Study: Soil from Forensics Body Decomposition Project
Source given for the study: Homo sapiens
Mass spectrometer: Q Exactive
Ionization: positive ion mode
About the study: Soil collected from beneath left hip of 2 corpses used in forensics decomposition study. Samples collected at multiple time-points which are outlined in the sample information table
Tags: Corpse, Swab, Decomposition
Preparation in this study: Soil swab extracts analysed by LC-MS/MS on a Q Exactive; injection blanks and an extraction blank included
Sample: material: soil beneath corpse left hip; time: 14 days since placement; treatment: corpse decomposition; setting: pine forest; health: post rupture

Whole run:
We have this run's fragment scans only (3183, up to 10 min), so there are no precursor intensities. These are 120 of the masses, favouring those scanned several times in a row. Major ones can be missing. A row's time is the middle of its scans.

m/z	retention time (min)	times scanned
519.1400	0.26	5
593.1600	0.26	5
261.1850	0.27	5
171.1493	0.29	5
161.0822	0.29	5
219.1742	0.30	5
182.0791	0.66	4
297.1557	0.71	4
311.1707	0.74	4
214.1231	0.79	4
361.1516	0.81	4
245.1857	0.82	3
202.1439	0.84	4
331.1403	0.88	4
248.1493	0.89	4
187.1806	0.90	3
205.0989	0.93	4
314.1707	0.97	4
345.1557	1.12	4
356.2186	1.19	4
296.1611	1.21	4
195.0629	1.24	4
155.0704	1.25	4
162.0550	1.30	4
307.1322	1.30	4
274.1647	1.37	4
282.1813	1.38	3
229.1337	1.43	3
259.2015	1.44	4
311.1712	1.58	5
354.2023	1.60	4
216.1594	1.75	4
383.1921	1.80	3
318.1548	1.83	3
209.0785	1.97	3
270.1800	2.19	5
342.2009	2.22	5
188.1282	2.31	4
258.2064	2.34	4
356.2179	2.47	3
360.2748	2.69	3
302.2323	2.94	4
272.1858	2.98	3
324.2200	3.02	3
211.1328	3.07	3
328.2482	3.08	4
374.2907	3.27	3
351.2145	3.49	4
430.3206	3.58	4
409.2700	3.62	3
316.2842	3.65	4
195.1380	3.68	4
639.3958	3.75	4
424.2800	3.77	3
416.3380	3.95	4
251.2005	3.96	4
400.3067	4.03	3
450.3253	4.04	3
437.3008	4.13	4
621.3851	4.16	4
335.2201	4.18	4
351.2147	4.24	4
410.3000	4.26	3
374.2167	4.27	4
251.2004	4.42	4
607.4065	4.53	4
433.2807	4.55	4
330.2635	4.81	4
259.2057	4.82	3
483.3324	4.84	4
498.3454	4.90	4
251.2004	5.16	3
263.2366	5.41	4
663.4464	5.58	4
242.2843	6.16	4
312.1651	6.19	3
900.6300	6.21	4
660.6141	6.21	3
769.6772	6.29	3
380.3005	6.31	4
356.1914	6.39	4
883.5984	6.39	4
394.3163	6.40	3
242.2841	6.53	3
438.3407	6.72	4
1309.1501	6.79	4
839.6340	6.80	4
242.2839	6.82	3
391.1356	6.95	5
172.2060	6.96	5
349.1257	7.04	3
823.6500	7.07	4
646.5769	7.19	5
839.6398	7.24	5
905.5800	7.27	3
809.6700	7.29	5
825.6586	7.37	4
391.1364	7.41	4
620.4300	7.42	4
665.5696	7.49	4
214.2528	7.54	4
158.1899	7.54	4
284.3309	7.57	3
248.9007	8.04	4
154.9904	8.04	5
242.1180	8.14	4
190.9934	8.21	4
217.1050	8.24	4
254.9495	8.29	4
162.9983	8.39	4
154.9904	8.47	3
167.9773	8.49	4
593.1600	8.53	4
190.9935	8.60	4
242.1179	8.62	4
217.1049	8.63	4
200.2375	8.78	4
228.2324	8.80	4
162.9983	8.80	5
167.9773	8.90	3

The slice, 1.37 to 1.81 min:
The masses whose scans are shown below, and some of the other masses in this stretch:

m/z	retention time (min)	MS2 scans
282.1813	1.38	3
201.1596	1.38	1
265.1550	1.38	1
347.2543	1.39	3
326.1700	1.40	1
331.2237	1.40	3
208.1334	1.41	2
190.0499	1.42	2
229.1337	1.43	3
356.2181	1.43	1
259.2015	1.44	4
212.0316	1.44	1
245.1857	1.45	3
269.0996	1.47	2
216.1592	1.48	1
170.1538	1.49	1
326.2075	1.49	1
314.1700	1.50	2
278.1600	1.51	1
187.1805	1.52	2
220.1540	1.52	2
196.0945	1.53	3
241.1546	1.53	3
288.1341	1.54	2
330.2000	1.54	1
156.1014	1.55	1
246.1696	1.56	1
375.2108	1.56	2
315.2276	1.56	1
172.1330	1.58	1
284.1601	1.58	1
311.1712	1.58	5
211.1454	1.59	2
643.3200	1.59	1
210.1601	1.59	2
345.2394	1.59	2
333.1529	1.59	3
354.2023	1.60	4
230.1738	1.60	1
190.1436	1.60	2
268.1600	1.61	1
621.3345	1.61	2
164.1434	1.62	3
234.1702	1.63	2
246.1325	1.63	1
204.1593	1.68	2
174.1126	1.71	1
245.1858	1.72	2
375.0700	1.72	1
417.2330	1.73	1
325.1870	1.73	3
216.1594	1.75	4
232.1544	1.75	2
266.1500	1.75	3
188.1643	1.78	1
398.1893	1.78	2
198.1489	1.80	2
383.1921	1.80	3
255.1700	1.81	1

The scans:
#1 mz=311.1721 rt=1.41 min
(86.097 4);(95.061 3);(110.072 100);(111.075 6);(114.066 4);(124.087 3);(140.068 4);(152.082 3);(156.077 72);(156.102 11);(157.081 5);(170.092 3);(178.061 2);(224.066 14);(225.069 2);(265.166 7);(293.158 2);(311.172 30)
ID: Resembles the [M+H]+ spectrum of a known compound (CCCCC(=O)NC(Cc1c[nH]cn1)C(=O)O, m/z 240.1343); the precursor differs by +C3H5NO. So [M+H]+ of C14H22N4O4. The link is tentative.
Peak assignments: 86.097 = C5H12N+; 95.061 = C5H7N2+; 110.072 = C5H8N3+; 156.077 = C6H10N3O2+ loss of C8H13NO2; 156.102 = C8H14NO2+ loss of C6H9N3O2; 265.166 = C13H21N4O2+ loss of CH2O2; 311.172 = precursor

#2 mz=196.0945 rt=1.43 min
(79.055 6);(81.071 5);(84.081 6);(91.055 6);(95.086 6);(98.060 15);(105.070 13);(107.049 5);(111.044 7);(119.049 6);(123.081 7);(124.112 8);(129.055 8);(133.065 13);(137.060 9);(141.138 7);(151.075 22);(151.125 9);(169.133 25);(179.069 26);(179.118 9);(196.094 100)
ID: Precursor loses NH3 to 179.069. Small ions: 129.055 C6H9O3+, 124.112 C8H14N+, 98.060 C5H8NO+, 95.086 C7H11+, 84.081 C5H10N+, 81.071 C6H9+. Often a marker: 84.081 (lysine or pipecolate immonium); isomers are possible.

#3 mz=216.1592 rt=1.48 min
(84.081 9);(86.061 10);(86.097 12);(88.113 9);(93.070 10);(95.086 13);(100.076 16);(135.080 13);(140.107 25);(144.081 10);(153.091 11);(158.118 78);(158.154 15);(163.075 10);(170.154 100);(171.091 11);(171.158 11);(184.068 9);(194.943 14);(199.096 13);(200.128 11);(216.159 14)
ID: The ion is C11H22NO3+. Estimated probability 0.91.
Peak assignments: 84.081 = C5H10N+ loss of C6H12O3; 86.061 = C4H8NO+ loss of C7H14O2; 86.097 = C5H12N+ loss of C6H10O3; 88.113 = C5H14N+ loss of C6H8O3; 93.070 = C7H9+; 95.086 = C7H11+ loss of C4H11NO3; 100.076 = C5H10NO+ loss of C6H12O2; 135.080 = C9H11O+; 140.107 = C8H14NO+ loss of C3H8O2; 153.091 = C9H13O2+; 158.118 = C8H16NO2+ loss of C3H6O; 158.154 = C9H20NO+ loss of C2H2O2; 170.154 = C10H20NO+ loss of CH2O2; 200.128 = C10H18NO3+ loss of CH4; 216.159 = precursor

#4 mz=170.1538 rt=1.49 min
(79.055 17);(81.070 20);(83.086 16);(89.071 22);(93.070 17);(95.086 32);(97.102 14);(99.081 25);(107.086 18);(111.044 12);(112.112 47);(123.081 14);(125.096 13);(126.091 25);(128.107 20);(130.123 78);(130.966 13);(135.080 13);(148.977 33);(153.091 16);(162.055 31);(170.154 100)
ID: Ion C10H20NO+, likely [M+H]+ of C10H19NO; structure open. Estimated probability 0.74.
Peak assignments: 79.055 = C6H7+; 81.070 = C6H9+ loss of C4H11NO; 83.086 = C6H11+ loss of C4H9NO; 93.070 = C7H9+; 95.086 = C7H11+ loss of C3H9NO; 97.102 = C7H13+ loss of C3H7NO; 99.081 = C6H11O+ loss of C4H9N; 107.086 = C8H11+; 112.112 = C7H14N+ loss of C3H6O; 126.091 = C7H12NO+ loss of C3H8; 128.107 = C7H14NO+ loss of C3H6; 130.123 = C7H16NO+ loss of C3H4; 170.154 = precursor

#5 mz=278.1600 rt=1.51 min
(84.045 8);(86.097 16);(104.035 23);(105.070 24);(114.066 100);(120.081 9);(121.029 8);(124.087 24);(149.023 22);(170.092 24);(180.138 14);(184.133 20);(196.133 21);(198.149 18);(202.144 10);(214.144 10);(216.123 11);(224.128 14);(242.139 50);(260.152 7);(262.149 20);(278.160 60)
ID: Precursor loses 2 H2O to 242.139, 3 H2O to 224.128. Small ions: 170.092 C7H12N3O2+, 124.087 C6H10N3+, 114.066 C4H8N3O+, 104.035 C3H6NO3+, 86.097 C5H12N+, 84.045 C4H6NO+. Often a marker: 86.097 (leucine or isoleucine immonium); isomers are possible.

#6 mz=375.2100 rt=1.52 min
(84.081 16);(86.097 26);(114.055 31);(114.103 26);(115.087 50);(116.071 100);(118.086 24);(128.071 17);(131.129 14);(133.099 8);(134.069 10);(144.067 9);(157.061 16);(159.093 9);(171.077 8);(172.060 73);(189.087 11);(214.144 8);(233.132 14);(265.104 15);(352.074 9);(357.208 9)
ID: Small ions: 171.077 C7H11N2O3+, 157.061 C6H9N2O3+, 131.129 C5H15N4+, 128.071 C6H10NO2+, 118.086 C5H12NO2+, 116.071 C5H10NO2+, 115.087 C5H11N2O+, 114.103 C5H12N3+, 114.055 C5H8NO2+, 86.097 C5H12N+, 84.081 C5H10N+. Often a marker: 86.097 (leucine or isoleucine immonium), 84.081 (lysine or pipecolate immonium); isomers are possible.

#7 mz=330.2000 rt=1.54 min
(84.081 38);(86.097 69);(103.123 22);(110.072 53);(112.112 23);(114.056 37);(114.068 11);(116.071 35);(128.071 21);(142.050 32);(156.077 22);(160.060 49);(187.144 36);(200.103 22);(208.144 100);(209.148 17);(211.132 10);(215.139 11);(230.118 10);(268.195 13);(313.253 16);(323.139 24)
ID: Small ions: 128.071 C6H10NO2+, 116.071 C5H10NO2+, 112.112 C7H14N+, 110.072 C5H8N3+, 103.123 C5H15N2+, 86.097 C5H12N+, 84.081 C5H10N+. Often a marker: 110.072 (histidine immonium), 86.097 (leucine or isoleucine immonium), 84.081 (lysine or pipecolate immonium); isomers are possible.

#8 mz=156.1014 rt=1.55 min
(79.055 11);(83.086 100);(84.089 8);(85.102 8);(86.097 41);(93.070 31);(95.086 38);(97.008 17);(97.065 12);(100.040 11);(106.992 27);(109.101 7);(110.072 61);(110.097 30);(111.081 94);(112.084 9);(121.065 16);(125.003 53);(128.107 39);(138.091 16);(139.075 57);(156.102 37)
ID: The ion is C8H14NO2+. Estimated probability 1.00.
Peak assignments: 79.055 = C6H7+ loss of C2H7NO2; 83.086 = C6H11+ loss of C2H3NO2; 85.102 = C6H13+ loss of C2HNO2; 86.097 = C5H12N+ loss of C3H2O2; 93.070 = C7H9+ loss of CH5NO2; 95.086 = C7H11+ loss of CH3NO2; 97.065 = C6H9O+ loss of C2H5NO; 100.040 = C4H6NO2+ loss of C4H8; 110.097 = C7H12N+ loss of CH2O2; 111.081 = C7H11O+ loss of CH3NO; 121.065 = C8H9O+ loss of H2O + NH3; 128.107 = C7H14NO+ loss of CO; 138.091 = C8H12NO+ loss of H2O; 139.075 = C8H11O2+ loss of NH3; 156.102 = precursor

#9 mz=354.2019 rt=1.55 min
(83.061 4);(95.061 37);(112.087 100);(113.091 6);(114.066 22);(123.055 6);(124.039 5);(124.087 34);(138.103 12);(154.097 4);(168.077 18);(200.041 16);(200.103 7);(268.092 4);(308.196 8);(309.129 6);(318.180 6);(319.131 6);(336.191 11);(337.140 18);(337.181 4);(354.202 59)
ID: Ion C17H28N3O5+, likely [M+H]+ of C17H27N3O5; structure open. Estimated probability 0.93.
Ranked candidates for C17H27N3O5 [M+H]+: O=C(O)CCCCCCCCCC(=O)NC(Cc1cnc[nH]1)C(=O)O (in silico), p=8%; CCCCCC1OC(O)CC1n1cnc(CC(NC(C)=O)C(=O)O)c1, p=5%; other, p=87%
Peak assignments: 83.061 = C4H7N2+; 95.061 = C5H7N2+; 112.087 = C5H10N3+; 114.066 = C4H8N3O+; 123.055 = C6H7N2O+; 124.039 = C6H6NO2+; 124.087 = C6H10N3+; 138.103 = C7H12N3+; 168.077 = C7H10N3O2+ loss of C10H18O3; 200.103 = C8H14N3O3+ loss of C9H14O2; 268.092 = C11H14N3O5+ loss of C6H14; 308.196 = C16H26N3O3+ loss of CH2O2; 336.191 = C17H26N3O4+ loss of H2O; 354.202 = precursor

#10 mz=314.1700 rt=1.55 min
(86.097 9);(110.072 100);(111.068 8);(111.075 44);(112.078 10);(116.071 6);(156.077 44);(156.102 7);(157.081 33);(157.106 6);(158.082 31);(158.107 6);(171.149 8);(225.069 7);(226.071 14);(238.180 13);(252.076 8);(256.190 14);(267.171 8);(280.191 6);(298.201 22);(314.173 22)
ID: Small ions: 158.082 C7H12NO3+, 156.077 C6H10N3O2+, 116.071 C5H10NO2+, 110.072 C5H8N3+, 86.097 C5H12N+. Often a marker: 110.072 (histidine immonium); isomers are possible.

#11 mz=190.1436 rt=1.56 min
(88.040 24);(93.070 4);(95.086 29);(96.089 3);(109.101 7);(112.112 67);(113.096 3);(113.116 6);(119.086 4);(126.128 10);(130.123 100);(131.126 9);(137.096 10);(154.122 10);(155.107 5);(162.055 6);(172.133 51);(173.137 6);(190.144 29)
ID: The ion is C9H20NO3+. Estimated probability 1.00.
Peak assignments: 88.040 = C3H6NO2+ loss of C6H14O; 95.086 = C7H11+; 109.101 = C8H13+; 112.112 = C7H14N+ loss of C2H6O3; 126.128 = C8H16N+ loss of CH2O2 + H2O; 130.123 = C7H16NO+ loss of C2H4O2; 137.096 = C9H13O+ loss of 2 H2O + NH3; 154.122 = C9H16NO+ loss of 2 H2O; 155.107 = C9H15O2+ loss of H2O + NH3; 172.133 = C9H18NO2+ loss of H2O; 190.144 = precursor

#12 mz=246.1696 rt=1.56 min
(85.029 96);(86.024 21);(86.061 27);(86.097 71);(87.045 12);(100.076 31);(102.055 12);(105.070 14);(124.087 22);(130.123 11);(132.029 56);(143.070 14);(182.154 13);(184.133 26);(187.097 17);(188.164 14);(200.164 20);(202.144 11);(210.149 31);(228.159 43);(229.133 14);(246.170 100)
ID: The ion is C12H24NO4+. Estimated probability 0.99.
Peak assignments: 85.029 = C4H5O2+ loss of C8H19NO2; 86.024 = C3H4NO2+ loss of C9H20O2; 86.061 = C4H8NO+ loss of C8H16O3; 86.097 = C5H12N+ loss of C7H12O4; 87.045 = C4H7O2+ loss of C8H17NO2; 100.076 = C5H10NO+ loss of C7H14O3; 102.055 = C4H8NO2+ loss of C8H16O2; 105.070 = C8H9+; 130.123 = C7H16NO+ loss of C5H8O3; 132.029 = C4H6NO4+ loss of C8H18; 143.070 = C7H11O3+ loss of C5H13NO; 182.154 = C11H20NO+ loss of CH2O2 + H2O; 184.133 = C10H18NO2+ loss of C2H6O2; 187.097 = C9H15O4+ loss of C3H9N; 188.164 = C10H22NO2+ loss of C2H2O2; 200.164 = C11H22NO2+ loss of CH2O2; 202.144 = C10H20NO3+ loss of C2H4O; 210.149 = C12H20NO2+ loss of 2 H2O; 228.159 = C12H22NO3+ loss of H2O; 246.170 = precursor

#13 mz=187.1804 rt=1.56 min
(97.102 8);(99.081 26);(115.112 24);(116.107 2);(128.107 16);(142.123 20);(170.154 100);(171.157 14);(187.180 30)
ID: Elutes with scan 4, and together they fit one molecule, C10H19NO, as [M+H]+ there and [M+NH4]+ here. The ion is then C10H23N2O+.
Peak assignments: 97.102 = C7H13+ loss of C3H10N2O; 99.081 = C6H11O+ loss of C4H12N2; 115.112 = C7H15O+ loss of C3H8N2; 128.107 = C7H14NO+ loss of C3H9N; 142.123 = C8H16NO+ loss of C2H7N; 170.154 = C10H20NO+ loss of NH3; 187.180 = precursor

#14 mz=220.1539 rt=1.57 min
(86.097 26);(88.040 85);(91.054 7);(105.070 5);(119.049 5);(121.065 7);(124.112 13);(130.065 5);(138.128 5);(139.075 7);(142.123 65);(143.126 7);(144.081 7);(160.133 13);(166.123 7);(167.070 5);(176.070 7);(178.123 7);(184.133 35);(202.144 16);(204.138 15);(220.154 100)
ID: The ion is C10H22NO4+. Estimated probability 1.00.
Peak assignments: 86.097 = C5H12N+ loss of C5H10O4; 88.040 = C3H6NO2+ loss of C7H16O2; 91.054 = C7H7+; 105.070 = C8H9+; 119.049 = C8H7O+; 121.065 = C8H9O+; 124.112 = C8H14N+; 138.128 = C9H16N+; 139.075 = C8H11O2+; 142.123 = C8H16NO+ loss of C2H6O3; 160.133 = C8H18NO2+ loss of C2H4O2; 166.123 = C10H16NO+ loss of 3 H2O; 184.133 = C10H18NO2+ loss of 2 H2O; 202.144 = C10H20NO3+ loss of H2O; 220.154 = precursor

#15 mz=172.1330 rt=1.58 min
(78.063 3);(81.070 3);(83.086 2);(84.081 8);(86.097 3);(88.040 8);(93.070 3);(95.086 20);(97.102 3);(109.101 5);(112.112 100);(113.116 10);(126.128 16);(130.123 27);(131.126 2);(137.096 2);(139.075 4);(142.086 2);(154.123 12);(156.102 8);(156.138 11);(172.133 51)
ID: The ion is C9H18NO2+. Estimated probability 0.97.
Peak assignments: 84.081 = C5H10N+ loss of C4H8O2; 88.040 = C3H6NO2+ loss of C6H12; 95.086 = C7H11+ loss of C2H7NO2; 109.101 = C8H13+ loss of CH5NO2; 112.112 = C7H14N+ loss of C2H4O2; 126.128 = C8H16N+ loss of CH2O2; 130.123 = C7H16NO+ loss of C2H2O; 154.123 = C9H16NO+ loss of H2O; 156.102 = C8H14NO2+ loss of CH4; 172.133 = precursor

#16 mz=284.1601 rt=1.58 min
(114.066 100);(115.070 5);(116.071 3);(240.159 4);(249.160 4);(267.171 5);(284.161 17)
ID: Formula only (level 4): C13H21N3O4, [M+H]+.
Peak assignments: 114.066 = C4H8N3O+ loss of C9H14O3; 284.161 = precursor

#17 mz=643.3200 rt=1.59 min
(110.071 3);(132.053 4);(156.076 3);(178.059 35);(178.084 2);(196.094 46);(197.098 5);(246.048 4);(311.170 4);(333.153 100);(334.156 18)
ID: Ion C28H44N8NaO8+, likely [2M+Na]+ of C14H22N4O4; structure open. This ion alone may not settle the call. Estimated probability 0.83.
Peak assignments: 132.053 = C5H7N3Na+; 178.059 = C6H9N3NaO2+

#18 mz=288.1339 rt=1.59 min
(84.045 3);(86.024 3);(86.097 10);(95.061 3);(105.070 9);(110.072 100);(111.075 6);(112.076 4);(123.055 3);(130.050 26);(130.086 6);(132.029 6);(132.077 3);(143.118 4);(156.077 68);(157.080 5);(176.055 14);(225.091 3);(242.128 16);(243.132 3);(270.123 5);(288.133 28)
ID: The ion is C15H18N3O3+. Estimated probability 0.99.
Peak assignments: 86.097 = C5H12N+; 105.070 = C8H9+ loss of C7H9N3O3; 110.072 = C5H8N3+ loss of C10H10O3; 130.050 = C5H8NO3+ loss of C10H10N2; 130.086 = C6H12NO2+ loss of C9H6N2O; 156.077 = C6H10N3O2+ loss of C9H8O; 242.128 = C14H16N3O+ loss of CH2O2; 270.123 = C15H16N3O2+ loss of H2O; 288.133 = precursor

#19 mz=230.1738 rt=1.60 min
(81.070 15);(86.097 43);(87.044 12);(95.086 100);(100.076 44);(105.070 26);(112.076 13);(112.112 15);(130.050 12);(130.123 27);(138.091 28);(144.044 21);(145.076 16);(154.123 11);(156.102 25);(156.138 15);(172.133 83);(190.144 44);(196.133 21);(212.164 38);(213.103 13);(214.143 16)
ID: Precursor loses H2O to 212.164. Small ions: 156.102 C8H14NO2+, 154.123 C9H16NO+, 130.123 C7H16NO+, 130.050 C5H8NO3+, 112.112 C7H14N+, 112.076 C6H10NO+, 100.076 C5H10NO+, 95.086 C7H11+, 87.044 C4H7O2+, 86.097 C5H12N+, 81.070 C6H9+. Often a marker: 86.097 (leucine or isoleucine immonium); isomers are possible.

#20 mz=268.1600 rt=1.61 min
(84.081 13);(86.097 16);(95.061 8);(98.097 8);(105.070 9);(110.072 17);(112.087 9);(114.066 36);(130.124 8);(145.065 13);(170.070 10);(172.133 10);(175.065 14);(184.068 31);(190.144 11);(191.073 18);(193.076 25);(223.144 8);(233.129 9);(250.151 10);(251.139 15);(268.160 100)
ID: Precursor loses H2O to 250.151. Small ions: 112.087 C5H10N3+, 110.072 C5H8N3+, 98.097 C6H12N+, 95.061 C5H7N2+, 86.097 C5H12N+, 84.081 C5H10N+. Often a marker: 110.072 (histidine immonium), 86.097 (leucine or isoleucine immonium), 84.081 (lysine or pipecolate immonium); isomers are possible.

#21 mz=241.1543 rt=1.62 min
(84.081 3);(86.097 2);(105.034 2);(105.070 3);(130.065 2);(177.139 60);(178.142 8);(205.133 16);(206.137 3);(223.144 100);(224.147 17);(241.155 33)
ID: The ion is C12H21N2O3+. Estimated probability 0.99.
Peak assignments: 177.139 = C11H17N2+ loss of CH2O2 + H2O; 205.133 = C12H17N2O+ loss of 2 H2O; 223.144 = C12H19N2O2+ loss of H2O; 241.155 = precursor

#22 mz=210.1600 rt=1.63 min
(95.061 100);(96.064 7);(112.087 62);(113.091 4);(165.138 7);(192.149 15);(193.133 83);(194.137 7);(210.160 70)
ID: Ion C11H20N3O+, likely [M+H]+ of C11H19N3O; structure open. Estimated probability 0.95.
Peak assignments: 95.061 = C5H7N2+ loss of C6H13NO; 112.087 = C5H10N3+ loss of C6H10O; 165.138 = C10H17N2+ loss of CH3NO; 192.149 = C11H18N3+ loss of H2O; 193.133 = C11H17N2O+ loss of NH3; 210.160 = precursor

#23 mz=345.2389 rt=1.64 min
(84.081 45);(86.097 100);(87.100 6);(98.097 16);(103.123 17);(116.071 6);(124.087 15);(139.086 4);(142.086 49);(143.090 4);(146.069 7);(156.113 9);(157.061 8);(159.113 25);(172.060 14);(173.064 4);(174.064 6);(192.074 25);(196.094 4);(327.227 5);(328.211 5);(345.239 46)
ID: Formula C17H32N2O5 ([M+H]+), rings plus double bonds: 3. No structure assigned.
Peak assignments: 84.081 = C5H10N+; 86.097 = C5H12N+; 98.097 = C6H12N+; 103.123 = C5H15N2+; 116.071 = C5H10NO2+; 142.086 = C7H12NO2+; 157.061 = C6H9N2O3+ loss of C11H24O2; 159.113 = C7H15N2O2+ loss of C10H18O3; 172.060 = C7H10NO4+ loss of C10H23NO; 327.227 = C17H31N2O4+ loss of H2O; 328.211 = C17H30NO5+ loss of NH3; 345.239 = precursor

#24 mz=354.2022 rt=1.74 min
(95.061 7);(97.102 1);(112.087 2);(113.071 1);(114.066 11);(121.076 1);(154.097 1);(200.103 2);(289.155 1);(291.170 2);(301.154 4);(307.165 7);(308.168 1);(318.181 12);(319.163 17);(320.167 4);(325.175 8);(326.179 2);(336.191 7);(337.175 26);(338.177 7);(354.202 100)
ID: The ion is C17H28N3O5+. Estimated probability 0.92.
Peak assignments: 95.061 = C5H7N2+; 97.102 = C7H13+; 112.087 = C5H10N3+; 113.071 = C5H9N2O+; 114.066 = C4H8N3O+; 154.097 = C7H12N3O+; 200.103 = C8H14N3O3+ loss of C9H14O2; 289.155 = C16H21N2O3+; 291.170 = C16H23N2O3+ loss of CH5NO2; 301.154 = C17H21N2O3+ loss of 2 H2O + NH3; 307.165 = C16H23N2O4+ loss of CH5NO; 318.181 = C17H24N3O3+ loss of 2 H2O; 325.175 = C16H25N2O5+ loss of CH3N; 336.191 = C17H26N3O4+ loss of H2O; 354.202 = precursor

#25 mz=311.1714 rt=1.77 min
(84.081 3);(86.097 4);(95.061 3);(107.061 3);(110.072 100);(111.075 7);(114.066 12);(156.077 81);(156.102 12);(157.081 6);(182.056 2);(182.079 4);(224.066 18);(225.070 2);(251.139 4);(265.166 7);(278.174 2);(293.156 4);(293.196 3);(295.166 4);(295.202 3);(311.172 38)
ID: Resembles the [M+H]+ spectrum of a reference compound (CCCCC(=O)NC(Cc1c[nH]cn1)C(=O)O, m/z 240.1343); the precursor differs by +C3H5NO. That gives C14H22N4O4 ([M+H]+). The link is tentative.
Peak assignments: 84.081 = C5H10N+; 86.097 = C5H12N+; 95.061 = C5H7N2+; 110.072 = C5H8N3+; 156.077 = C6H10N3O2+ loss of C8H13NO2; 156.102 = C8H14NO2+ loss of C6H9N3O2; 265.166 = C13H21N4O2+ loss of CH2O2; 311.172 = precursor

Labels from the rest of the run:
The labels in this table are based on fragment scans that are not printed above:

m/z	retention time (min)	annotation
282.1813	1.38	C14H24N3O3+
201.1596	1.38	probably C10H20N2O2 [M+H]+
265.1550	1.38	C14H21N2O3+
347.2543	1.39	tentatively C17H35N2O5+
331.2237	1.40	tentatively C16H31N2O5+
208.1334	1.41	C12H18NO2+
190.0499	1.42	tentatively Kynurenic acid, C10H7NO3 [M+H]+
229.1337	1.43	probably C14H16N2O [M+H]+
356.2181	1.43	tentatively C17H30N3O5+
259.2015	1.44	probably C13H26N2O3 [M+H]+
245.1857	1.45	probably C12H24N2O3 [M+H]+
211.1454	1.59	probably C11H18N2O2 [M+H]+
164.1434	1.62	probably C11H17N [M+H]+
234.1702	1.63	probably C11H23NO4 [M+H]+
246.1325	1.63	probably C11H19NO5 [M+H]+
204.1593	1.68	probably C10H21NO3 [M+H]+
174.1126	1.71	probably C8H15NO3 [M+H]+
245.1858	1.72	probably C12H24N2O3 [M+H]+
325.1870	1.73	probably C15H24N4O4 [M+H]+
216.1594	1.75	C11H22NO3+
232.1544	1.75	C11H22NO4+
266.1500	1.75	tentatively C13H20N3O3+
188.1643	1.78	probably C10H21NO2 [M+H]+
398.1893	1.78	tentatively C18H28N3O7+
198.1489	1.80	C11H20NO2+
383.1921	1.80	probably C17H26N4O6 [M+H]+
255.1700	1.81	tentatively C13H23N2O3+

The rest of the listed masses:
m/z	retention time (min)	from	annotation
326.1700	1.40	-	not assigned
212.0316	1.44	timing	probably [M+Na]+ of the molecule that gives 190.0499 (tentatively Kynurenic acid)
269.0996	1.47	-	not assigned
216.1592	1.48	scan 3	C11H22NO3+
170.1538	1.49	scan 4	probably C10H19NO [M+H]+
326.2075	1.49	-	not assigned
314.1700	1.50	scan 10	not assigned
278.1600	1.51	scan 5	not assigned
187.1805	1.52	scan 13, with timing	probably [M+NH4]+ of the molecule that gives 170.1538 (C10H19NO)
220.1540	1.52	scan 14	C10H22NO4+
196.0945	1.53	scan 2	not assigned
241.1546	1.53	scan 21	C12H21N2O3+
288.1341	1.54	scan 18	C15H18N3O3+
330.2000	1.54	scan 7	not assigned
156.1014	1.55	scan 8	C8H14NO2+
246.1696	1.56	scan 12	C12H24NO4+
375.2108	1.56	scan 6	not assigned
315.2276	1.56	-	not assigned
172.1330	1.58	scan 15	C9H18NO2+
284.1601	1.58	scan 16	probably C13H21N3O4 [M+H]+
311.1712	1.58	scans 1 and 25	probably C14H22N4O4 [M+H]+
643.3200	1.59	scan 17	probably C14H22N4O4 [2M+Na]+
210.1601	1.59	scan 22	probably C11H19N3O [M+H]+
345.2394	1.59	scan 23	probably C17H32N2O5 [M+H]+
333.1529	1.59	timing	probably [M+Na]+ of the molecule that gives 311.1712 (C14H22N4O4)
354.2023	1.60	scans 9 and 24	probably C17H27N3O5 [M+H]+
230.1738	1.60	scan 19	not assigned
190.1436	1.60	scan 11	C9H20NO3+
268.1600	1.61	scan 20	not assigned
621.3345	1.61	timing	probably [2M+H]+ of the molecule that gives 311.1712 (C14H22N4O4)
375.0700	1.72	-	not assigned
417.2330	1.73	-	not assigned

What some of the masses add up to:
- At 1.42 min, 2 masses probably come from one molecule, tentatively Kynurenic acid (C10H7NO3): 190.0499 [M+H]+ and 212.0316 [M+Na]+.
- At 1.49 min, 2 masses probably come from one molecule, C10H19NO: 170.1538 [M+H]+ and 187.1805 [M+NH4]+.
- At 1.58 min, 3 masses probably come from one molecule, C14H22N4O4: 311.1712 [M+H]+, 333.1529 [M+Na]+ and 621.3345 [2M+H]+.